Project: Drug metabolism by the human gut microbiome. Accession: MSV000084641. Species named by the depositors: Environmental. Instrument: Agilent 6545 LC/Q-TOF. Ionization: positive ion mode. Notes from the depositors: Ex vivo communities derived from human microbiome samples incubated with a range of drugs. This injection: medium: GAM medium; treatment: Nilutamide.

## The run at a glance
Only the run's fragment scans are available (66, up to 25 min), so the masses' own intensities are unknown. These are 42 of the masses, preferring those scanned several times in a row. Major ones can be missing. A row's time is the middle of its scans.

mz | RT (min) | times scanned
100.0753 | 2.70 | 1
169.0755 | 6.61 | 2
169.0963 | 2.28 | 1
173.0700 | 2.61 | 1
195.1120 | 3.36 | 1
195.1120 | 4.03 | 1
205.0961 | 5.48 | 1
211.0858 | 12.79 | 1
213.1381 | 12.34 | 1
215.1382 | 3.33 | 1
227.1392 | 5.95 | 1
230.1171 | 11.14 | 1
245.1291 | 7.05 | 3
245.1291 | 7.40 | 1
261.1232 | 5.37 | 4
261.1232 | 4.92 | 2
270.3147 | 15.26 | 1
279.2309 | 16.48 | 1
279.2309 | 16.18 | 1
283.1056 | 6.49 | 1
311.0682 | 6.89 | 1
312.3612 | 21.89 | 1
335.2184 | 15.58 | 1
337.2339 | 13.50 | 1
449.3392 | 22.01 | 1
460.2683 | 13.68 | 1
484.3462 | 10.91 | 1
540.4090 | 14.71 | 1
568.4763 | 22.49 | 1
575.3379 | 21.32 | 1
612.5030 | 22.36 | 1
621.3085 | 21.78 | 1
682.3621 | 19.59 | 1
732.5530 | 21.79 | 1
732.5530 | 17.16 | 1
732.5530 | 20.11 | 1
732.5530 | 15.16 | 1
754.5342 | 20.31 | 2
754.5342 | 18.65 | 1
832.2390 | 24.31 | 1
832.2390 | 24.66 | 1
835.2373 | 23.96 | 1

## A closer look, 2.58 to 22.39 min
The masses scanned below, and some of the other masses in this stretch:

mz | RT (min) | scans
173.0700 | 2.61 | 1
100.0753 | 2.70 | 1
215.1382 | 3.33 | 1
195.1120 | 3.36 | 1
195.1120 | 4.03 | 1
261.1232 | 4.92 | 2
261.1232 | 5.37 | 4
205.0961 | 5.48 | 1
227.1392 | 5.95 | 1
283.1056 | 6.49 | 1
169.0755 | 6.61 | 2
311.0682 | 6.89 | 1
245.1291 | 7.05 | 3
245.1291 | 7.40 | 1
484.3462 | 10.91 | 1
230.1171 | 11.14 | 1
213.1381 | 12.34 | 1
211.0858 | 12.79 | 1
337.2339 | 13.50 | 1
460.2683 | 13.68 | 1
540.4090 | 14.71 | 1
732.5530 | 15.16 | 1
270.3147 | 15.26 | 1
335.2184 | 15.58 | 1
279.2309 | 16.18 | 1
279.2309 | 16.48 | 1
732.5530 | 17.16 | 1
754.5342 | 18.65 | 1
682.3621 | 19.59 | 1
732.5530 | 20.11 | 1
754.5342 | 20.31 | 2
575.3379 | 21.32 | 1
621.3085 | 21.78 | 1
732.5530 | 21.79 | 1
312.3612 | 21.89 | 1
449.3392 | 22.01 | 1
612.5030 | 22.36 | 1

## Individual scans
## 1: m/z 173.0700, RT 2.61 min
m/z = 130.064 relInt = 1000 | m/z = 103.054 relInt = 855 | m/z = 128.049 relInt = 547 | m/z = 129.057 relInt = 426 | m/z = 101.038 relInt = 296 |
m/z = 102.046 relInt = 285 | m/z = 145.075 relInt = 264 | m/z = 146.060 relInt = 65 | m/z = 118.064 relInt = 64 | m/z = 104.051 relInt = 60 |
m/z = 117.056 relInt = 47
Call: Tentatively quinoline-4-carboxamide, NC(=O)c1ccnc2ccccc12 (C10H8N2O, [M+H]+). Class: Quinolines and derivatives.
Assigned peaks: 101.038 C8H5+ (loss of C2H4N2O); 103.054 C8H7+ (loss of C2H2N2O); 118.064 C8H8N+ (loss of C2HNO); 128.049 C9H6N+ (loss of CH3NO); 130.064 C9H8N+ (loss of HNCO); 145.075 C9H9N2+ (loss of CO); 146.060 C9H8NO+ (loss of HCN)
Ranked candidates for C10H8N2O [M+H]+: quinoline-4-carboxamide, NC(=O)c1ccnc2ccccc12 (0.53); none of these (0.47)

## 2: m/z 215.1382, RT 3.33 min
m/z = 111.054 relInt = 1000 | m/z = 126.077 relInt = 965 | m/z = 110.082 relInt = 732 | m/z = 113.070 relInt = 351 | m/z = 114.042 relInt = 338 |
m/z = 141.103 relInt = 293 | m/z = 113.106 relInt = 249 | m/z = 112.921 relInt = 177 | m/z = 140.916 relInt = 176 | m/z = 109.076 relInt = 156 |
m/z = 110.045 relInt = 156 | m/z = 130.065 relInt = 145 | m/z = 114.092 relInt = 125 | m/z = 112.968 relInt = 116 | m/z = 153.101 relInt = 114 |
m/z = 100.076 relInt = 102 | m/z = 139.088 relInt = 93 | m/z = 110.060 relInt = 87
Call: Ion C10H19N2O3+, likely [M+H]+ of C10H18N2O3; structure open.
Assigned peaks: 100.076 C5H10NO+; 109.076 C6H9N2+; 110.060 C6H8NO+; 111.054 C5H7N2O+; 113.070 C5H9N2O+; 113.106 C6H13N2+; 114.092 C6H12NO+; 130.065 C9H8N+; 141.103 C7H13N2O+ (loss of C3H6O2); 153.101 C8H13N2O+ (loss of C2H6O2)

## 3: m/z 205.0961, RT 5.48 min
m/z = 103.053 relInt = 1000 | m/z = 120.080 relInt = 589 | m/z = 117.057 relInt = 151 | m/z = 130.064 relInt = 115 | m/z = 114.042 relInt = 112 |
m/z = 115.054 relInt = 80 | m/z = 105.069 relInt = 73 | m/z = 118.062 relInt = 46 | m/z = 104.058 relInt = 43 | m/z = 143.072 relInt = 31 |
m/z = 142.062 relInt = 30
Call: Ion formula C11H13N2O2+; adduct and structure open. Class: Carboxylic acids and derivatives.
Assigned peaks: 103.053 C8H7+; 105.069 C8H9+; 115.054 C9H7+ (loss of C2H6N2O2); 120.080 C8H10N+ (loss of C3H3NO2); 130.064 C9H8N+ (loss of C2H5NO2)

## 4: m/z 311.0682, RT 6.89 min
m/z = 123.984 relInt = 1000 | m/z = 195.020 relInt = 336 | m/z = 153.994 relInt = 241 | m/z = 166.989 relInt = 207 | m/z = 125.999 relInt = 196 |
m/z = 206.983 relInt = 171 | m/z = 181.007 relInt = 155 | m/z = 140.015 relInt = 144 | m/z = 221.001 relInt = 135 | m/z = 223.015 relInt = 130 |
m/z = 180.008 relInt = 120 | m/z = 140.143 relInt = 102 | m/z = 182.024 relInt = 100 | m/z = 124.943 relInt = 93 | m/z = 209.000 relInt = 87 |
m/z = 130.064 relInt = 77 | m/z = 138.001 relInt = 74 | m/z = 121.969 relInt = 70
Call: Ranked ion formulas (unconfirmed): C13H15N2O5S+ 0.16. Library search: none.

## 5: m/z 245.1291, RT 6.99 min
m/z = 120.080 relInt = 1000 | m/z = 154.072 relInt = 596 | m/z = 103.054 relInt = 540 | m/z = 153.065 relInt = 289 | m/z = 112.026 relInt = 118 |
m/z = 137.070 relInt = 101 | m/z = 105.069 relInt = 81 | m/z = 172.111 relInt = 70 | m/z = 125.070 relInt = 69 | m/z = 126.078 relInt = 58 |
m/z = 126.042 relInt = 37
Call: Ion formula C14H17N2O2+; adduct and structure open. Class: Carboxylic acids and derivatives.
Assigned peaks: 103.054 C8H7+; 105.069 C8H9+; 120.080 C8H10N+; 125.070 C6H9N2O+; 137.070 C7H9N2O+; 153.065 C7H9N2O2+ (loss of C7H8); 172.111 C12H14N+ (loss of C2H3NO2)

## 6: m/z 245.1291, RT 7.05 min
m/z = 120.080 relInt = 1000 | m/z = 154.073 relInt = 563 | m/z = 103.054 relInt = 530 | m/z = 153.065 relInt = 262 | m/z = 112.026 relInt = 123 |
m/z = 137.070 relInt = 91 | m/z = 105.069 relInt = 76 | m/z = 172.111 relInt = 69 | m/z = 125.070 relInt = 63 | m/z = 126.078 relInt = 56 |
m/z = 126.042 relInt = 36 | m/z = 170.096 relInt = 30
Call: Ion formula C14H17N2O2+; adduct and structure open.
Assigned peaks: 103.054 C8H7+; 105.069 C8H9+; 120.080 C8H10N+; 125.070 C6H9N2O+; 137.070 C7H9N2O+; 153.065 C7H9N2O2+ (loss of C7H8); 172.111 C12H14N+ (loss of C2H3NO2)

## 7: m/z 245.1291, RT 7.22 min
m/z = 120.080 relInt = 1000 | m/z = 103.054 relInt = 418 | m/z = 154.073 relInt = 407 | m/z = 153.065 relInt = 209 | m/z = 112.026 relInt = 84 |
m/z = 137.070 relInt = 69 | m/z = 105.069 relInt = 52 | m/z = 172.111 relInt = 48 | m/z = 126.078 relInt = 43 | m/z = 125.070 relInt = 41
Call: Ion formula C14H17N2O2+; adduct and structure open. Class: Carboxylic acids and derivatives.
Assigned peaks: 103.054 C8H7+; 105.069 C8H9+; 120.080 C8H10N+; 125.070 C6H9N2O+; 137.070 C7H9N2O+; 153.065 C7H9N2O2+ (loss of C7H8); 172.111 C12H14N+ (loss of C2H3NO2)

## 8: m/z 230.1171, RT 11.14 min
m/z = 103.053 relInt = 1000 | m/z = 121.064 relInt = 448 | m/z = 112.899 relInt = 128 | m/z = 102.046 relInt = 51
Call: Ion formula probably C14H16NO2+.
Assigned peaks: 103.053 C8H7+; 121.064 C8H9O+

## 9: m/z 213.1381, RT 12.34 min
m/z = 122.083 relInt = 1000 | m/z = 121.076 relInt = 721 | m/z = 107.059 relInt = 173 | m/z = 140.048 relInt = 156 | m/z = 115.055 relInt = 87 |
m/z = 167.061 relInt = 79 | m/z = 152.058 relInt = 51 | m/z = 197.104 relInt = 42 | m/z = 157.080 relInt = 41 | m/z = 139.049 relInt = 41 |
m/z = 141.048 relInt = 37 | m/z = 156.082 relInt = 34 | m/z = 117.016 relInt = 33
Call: Ion C14H17N2+, likely [M+H]+ of C14H16N2; structure open.
Assigned peaks: 107.059 C6H7N2+; 115.055 C9H7+ (loss of C5H10N2); 121.076 C7H9N2+ (loss of C7H8); 140.048 C10H6N+ (loss of C4H11N)

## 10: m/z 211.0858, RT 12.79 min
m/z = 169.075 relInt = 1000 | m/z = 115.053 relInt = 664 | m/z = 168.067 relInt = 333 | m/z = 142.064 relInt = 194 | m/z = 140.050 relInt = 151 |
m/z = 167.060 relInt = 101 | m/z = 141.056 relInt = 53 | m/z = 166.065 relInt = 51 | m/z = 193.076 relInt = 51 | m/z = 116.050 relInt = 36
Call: Ion C13H11N2O+, likely [M+H]+ of C13H10N2O; structure open.
Assigned peaks: 115.053 C9H7+ (loss of C4H4N2O); 140.050 C10H6N+ (loss of C3H5NO); 142.064 C10H8N+ (loss of C3H3NO); 166.065 C12H8N+ (loss of CH3NO); 167.060 C11H7N2+ (loss of C2H4O); 169.075 C11H9N2+ (loss of C2H2O); 193.076 C13H9N2+ (loss of H2O)

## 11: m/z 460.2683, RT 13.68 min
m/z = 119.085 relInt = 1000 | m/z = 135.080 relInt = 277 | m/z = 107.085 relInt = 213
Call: Low-mass fragments fit 119.085 C9H11+, 107.085 C8H11+. Ranked ion formulas (unconfirmed): C26H38NO6+ 0.33. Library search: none.

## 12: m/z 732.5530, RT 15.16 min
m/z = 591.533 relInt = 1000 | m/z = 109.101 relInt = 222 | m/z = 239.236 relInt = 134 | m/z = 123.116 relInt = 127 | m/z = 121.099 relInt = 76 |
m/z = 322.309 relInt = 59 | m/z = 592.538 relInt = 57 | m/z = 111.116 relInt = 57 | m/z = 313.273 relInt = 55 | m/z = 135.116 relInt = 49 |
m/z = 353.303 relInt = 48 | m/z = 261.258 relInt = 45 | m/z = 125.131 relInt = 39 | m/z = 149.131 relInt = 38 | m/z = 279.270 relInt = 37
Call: phosphatidylethanolamine; PE 35:1; C40H78NO8P; [M+H]+. Only the total of carbons and double bonds is known.
Assigned peaks: 109.101 C8H13+; 111.116 C8H15+; 121.099 C9H13+; 123.116 C9H15+; 135.116 C10H15+; 239.236 C16H31O+; 261.258 C19H33+; 313.273 C19H37O3+; 322.309 C21H40NO+; 353.303 C22H41O3+; 591.533 C38H71O4+

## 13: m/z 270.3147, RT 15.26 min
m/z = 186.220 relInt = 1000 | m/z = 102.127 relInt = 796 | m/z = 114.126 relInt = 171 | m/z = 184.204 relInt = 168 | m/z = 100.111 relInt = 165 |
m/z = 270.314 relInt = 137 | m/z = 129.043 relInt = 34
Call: Ion formula C18H40N+; adduct and structure open. Class: Organonitrogen compounds.
Assigned peaks: 100.111 C6H14N+; 102.127 C6H16N+; 114.126 C7H16N+; 184.204 C12H26N+ (loss of C6H14); 186.220 C12H28N+ (loss of C6H12); 270.314 precursor

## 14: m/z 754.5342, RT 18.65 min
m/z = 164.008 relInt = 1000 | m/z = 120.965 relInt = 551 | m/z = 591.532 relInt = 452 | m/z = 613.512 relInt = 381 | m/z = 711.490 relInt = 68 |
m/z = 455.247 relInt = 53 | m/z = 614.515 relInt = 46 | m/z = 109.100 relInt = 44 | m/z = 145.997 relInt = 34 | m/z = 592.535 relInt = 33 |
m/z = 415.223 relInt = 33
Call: Ion C40H78NNaO8P+, likely [M+Na]+ of C40H78NO8P; structure open. Class: Glycerophospholipids.
Assigned peaks: 109.100 C8H13+; 164.008 C2H8NNaO4P+; 613.512 C38H70NaO4+; 711.490 C38H73NaO8P+ (loss of C2H5N)

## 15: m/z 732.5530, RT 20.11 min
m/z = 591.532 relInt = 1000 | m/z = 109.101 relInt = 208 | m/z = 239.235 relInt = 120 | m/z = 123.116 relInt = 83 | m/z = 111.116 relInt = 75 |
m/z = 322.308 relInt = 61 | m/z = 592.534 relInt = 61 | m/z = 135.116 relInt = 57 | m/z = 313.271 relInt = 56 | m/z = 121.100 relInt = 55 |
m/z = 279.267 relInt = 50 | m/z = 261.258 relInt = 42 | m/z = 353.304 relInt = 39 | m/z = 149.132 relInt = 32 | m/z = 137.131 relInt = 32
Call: phosphatidylethanolamine; PE 35:1; C40H78NO8P; [M+H]+.
Assigned peaks: 109.101 C8H13+; 111.116 C8H15+; 121.100 C9H13+; 123.116 C9H15+; 135.116 C10H15+; 239.235 C16H31O+; 261.258 C19H33+; 279.267 C19H35O+; 313.271 C19H37O3+; 322.308 C21H40NO+; 591.532 C38H71O4+

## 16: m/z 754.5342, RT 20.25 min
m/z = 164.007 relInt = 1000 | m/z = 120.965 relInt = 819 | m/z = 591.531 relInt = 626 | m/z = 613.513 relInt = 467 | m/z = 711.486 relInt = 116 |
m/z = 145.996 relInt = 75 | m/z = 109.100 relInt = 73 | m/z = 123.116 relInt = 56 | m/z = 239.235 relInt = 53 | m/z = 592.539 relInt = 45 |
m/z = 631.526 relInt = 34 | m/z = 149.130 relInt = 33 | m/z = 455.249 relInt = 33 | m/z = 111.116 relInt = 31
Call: Ion C40H78NNaO8P+, likely [M+Na]+ of C40H78NO8P; structure open. Class: Glycerophospholipids.
Assigned peaks: 109.100 C8H13+; 123.116 C9H15+; 164.007 C2H8NNaO4P+; 239.235 C16H31O+; 613.513 C38H70NaO4+; 711.486 C38H73NaO8P+ (loss of C2H5N)

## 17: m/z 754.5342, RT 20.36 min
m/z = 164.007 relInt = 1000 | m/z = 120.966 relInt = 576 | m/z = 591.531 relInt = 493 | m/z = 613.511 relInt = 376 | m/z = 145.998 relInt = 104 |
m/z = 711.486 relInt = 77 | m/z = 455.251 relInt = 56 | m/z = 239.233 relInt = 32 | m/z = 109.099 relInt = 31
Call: Ion C40H78NNaO8P+, likely [M+Na]+ of C40H78NO8P; structure open.
Assigned peaks: 145.998 C2H6NNaO3P+; 164.007 C2H8NNaO4P+; 455.251 C22H41NaO6P+; 613.511 C38H70NaO4+; 711.486 C38H73NaO8P+ (loss of C2H5N)

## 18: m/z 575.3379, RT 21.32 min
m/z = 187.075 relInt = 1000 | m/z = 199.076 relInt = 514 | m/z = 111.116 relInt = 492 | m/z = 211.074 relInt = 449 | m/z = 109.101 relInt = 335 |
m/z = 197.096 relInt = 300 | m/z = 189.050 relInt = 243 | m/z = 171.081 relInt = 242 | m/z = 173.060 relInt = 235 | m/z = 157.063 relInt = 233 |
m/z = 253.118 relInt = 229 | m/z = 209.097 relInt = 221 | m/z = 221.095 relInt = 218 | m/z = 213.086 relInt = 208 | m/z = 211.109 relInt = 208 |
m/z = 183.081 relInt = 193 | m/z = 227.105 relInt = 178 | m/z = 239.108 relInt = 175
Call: Low-mass fragments fit 111.116 C8H15+, 109.101 C8H13+. No formula scored well. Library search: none.

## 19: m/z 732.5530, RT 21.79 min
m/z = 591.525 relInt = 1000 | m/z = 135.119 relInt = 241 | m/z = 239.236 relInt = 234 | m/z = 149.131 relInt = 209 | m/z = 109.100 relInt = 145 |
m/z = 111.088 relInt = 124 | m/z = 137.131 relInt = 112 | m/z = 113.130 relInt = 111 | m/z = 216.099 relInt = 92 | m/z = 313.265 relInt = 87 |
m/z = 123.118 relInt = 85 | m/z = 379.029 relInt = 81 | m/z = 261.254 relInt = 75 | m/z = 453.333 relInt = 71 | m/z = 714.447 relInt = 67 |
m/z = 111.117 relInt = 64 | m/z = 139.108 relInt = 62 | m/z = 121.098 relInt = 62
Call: Fragments are those of a phosphatidylethanolamine. Mass fits PE 35:1, C40H78NO8P, as [M+H]+. Sum composition; the individual chains are not resolved.
Assigned peaks: 109.100 C8H13+; 111.117 C8H15+; 137.131 C10H17+; 149.131 C11H17+; 239.236 C16H31O+; 453.333 C23H50O6P+

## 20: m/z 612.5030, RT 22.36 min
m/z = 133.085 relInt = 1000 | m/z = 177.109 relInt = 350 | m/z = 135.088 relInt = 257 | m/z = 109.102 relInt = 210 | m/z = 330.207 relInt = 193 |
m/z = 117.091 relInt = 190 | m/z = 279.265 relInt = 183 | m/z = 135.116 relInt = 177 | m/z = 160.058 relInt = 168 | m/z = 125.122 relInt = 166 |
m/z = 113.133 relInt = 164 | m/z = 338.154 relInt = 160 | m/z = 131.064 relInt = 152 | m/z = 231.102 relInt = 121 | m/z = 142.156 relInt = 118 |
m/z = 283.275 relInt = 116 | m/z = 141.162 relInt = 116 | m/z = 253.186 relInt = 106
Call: Ion C32H70NO9+, likely [M+NH4]+ of C32H66O9; structure open.

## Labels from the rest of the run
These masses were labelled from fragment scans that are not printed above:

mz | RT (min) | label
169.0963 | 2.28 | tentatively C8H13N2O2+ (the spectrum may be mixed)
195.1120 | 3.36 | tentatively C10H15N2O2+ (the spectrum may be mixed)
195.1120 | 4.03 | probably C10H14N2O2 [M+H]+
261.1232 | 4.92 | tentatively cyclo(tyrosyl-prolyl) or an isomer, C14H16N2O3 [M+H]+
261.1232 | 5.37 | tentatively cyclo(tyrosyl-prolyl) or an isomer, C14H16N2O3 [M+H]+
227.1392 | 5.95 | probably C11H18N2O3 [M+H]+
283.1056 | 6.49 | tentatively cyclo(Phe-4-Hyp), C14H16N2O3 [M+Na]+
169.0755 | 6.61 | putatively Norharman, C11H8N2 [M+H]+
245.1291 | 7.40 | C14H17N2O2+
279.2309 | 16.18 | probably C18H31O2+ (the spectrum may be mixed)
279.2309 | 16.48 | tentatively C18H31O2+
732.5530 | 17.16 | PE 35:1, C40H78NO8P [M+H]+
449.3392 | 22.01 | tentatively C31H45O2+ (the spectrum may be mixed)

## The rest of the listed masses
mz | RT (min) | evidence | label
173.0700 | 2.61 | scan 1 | tentatively quinoline-4-carboxamide, C10H8N2O [M+H]+
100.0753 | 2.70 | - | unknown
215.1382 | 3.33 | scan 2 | probably C10H18N2O3 [M+H]+
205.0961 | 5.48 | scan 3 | C11H13N2O2+
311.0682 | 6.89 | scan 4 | unknown
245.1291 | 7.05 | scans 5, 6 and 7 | C14H17N2O2+
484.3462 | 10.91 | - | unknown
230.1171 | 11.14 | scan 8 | tentatively C14H16NO2+
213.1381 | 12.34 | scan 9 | probably C14H16N2 [M+H]+
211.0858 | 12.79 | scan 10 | probably C13H10N2O [M+H]+
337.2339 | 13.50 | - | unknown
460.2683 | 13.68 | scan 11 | unknown
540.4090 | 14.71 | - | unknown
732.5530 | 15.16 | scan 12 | PE 35:1, C40H78NO8P [M+H]+
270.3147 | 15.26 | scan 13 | C18H40N+
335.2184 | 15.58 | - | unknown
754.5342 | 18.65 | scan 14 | probably C40H78NO8P [M+Na]+
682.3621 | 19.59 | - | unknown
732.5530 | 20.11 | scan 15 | PE 35:1, C40H78NO8P [M+H]+
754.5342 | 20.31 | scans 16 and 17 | probably C40H78NO8P [M+Na]+
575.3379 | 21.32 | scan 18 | unknown
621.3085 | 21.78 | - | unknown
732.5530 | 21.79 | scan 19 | PE 35:1, C40H78NO8P [M+H]+
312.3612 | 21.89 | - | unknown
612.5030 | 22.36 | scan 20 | probably C32H66O9 [M+NH4]+
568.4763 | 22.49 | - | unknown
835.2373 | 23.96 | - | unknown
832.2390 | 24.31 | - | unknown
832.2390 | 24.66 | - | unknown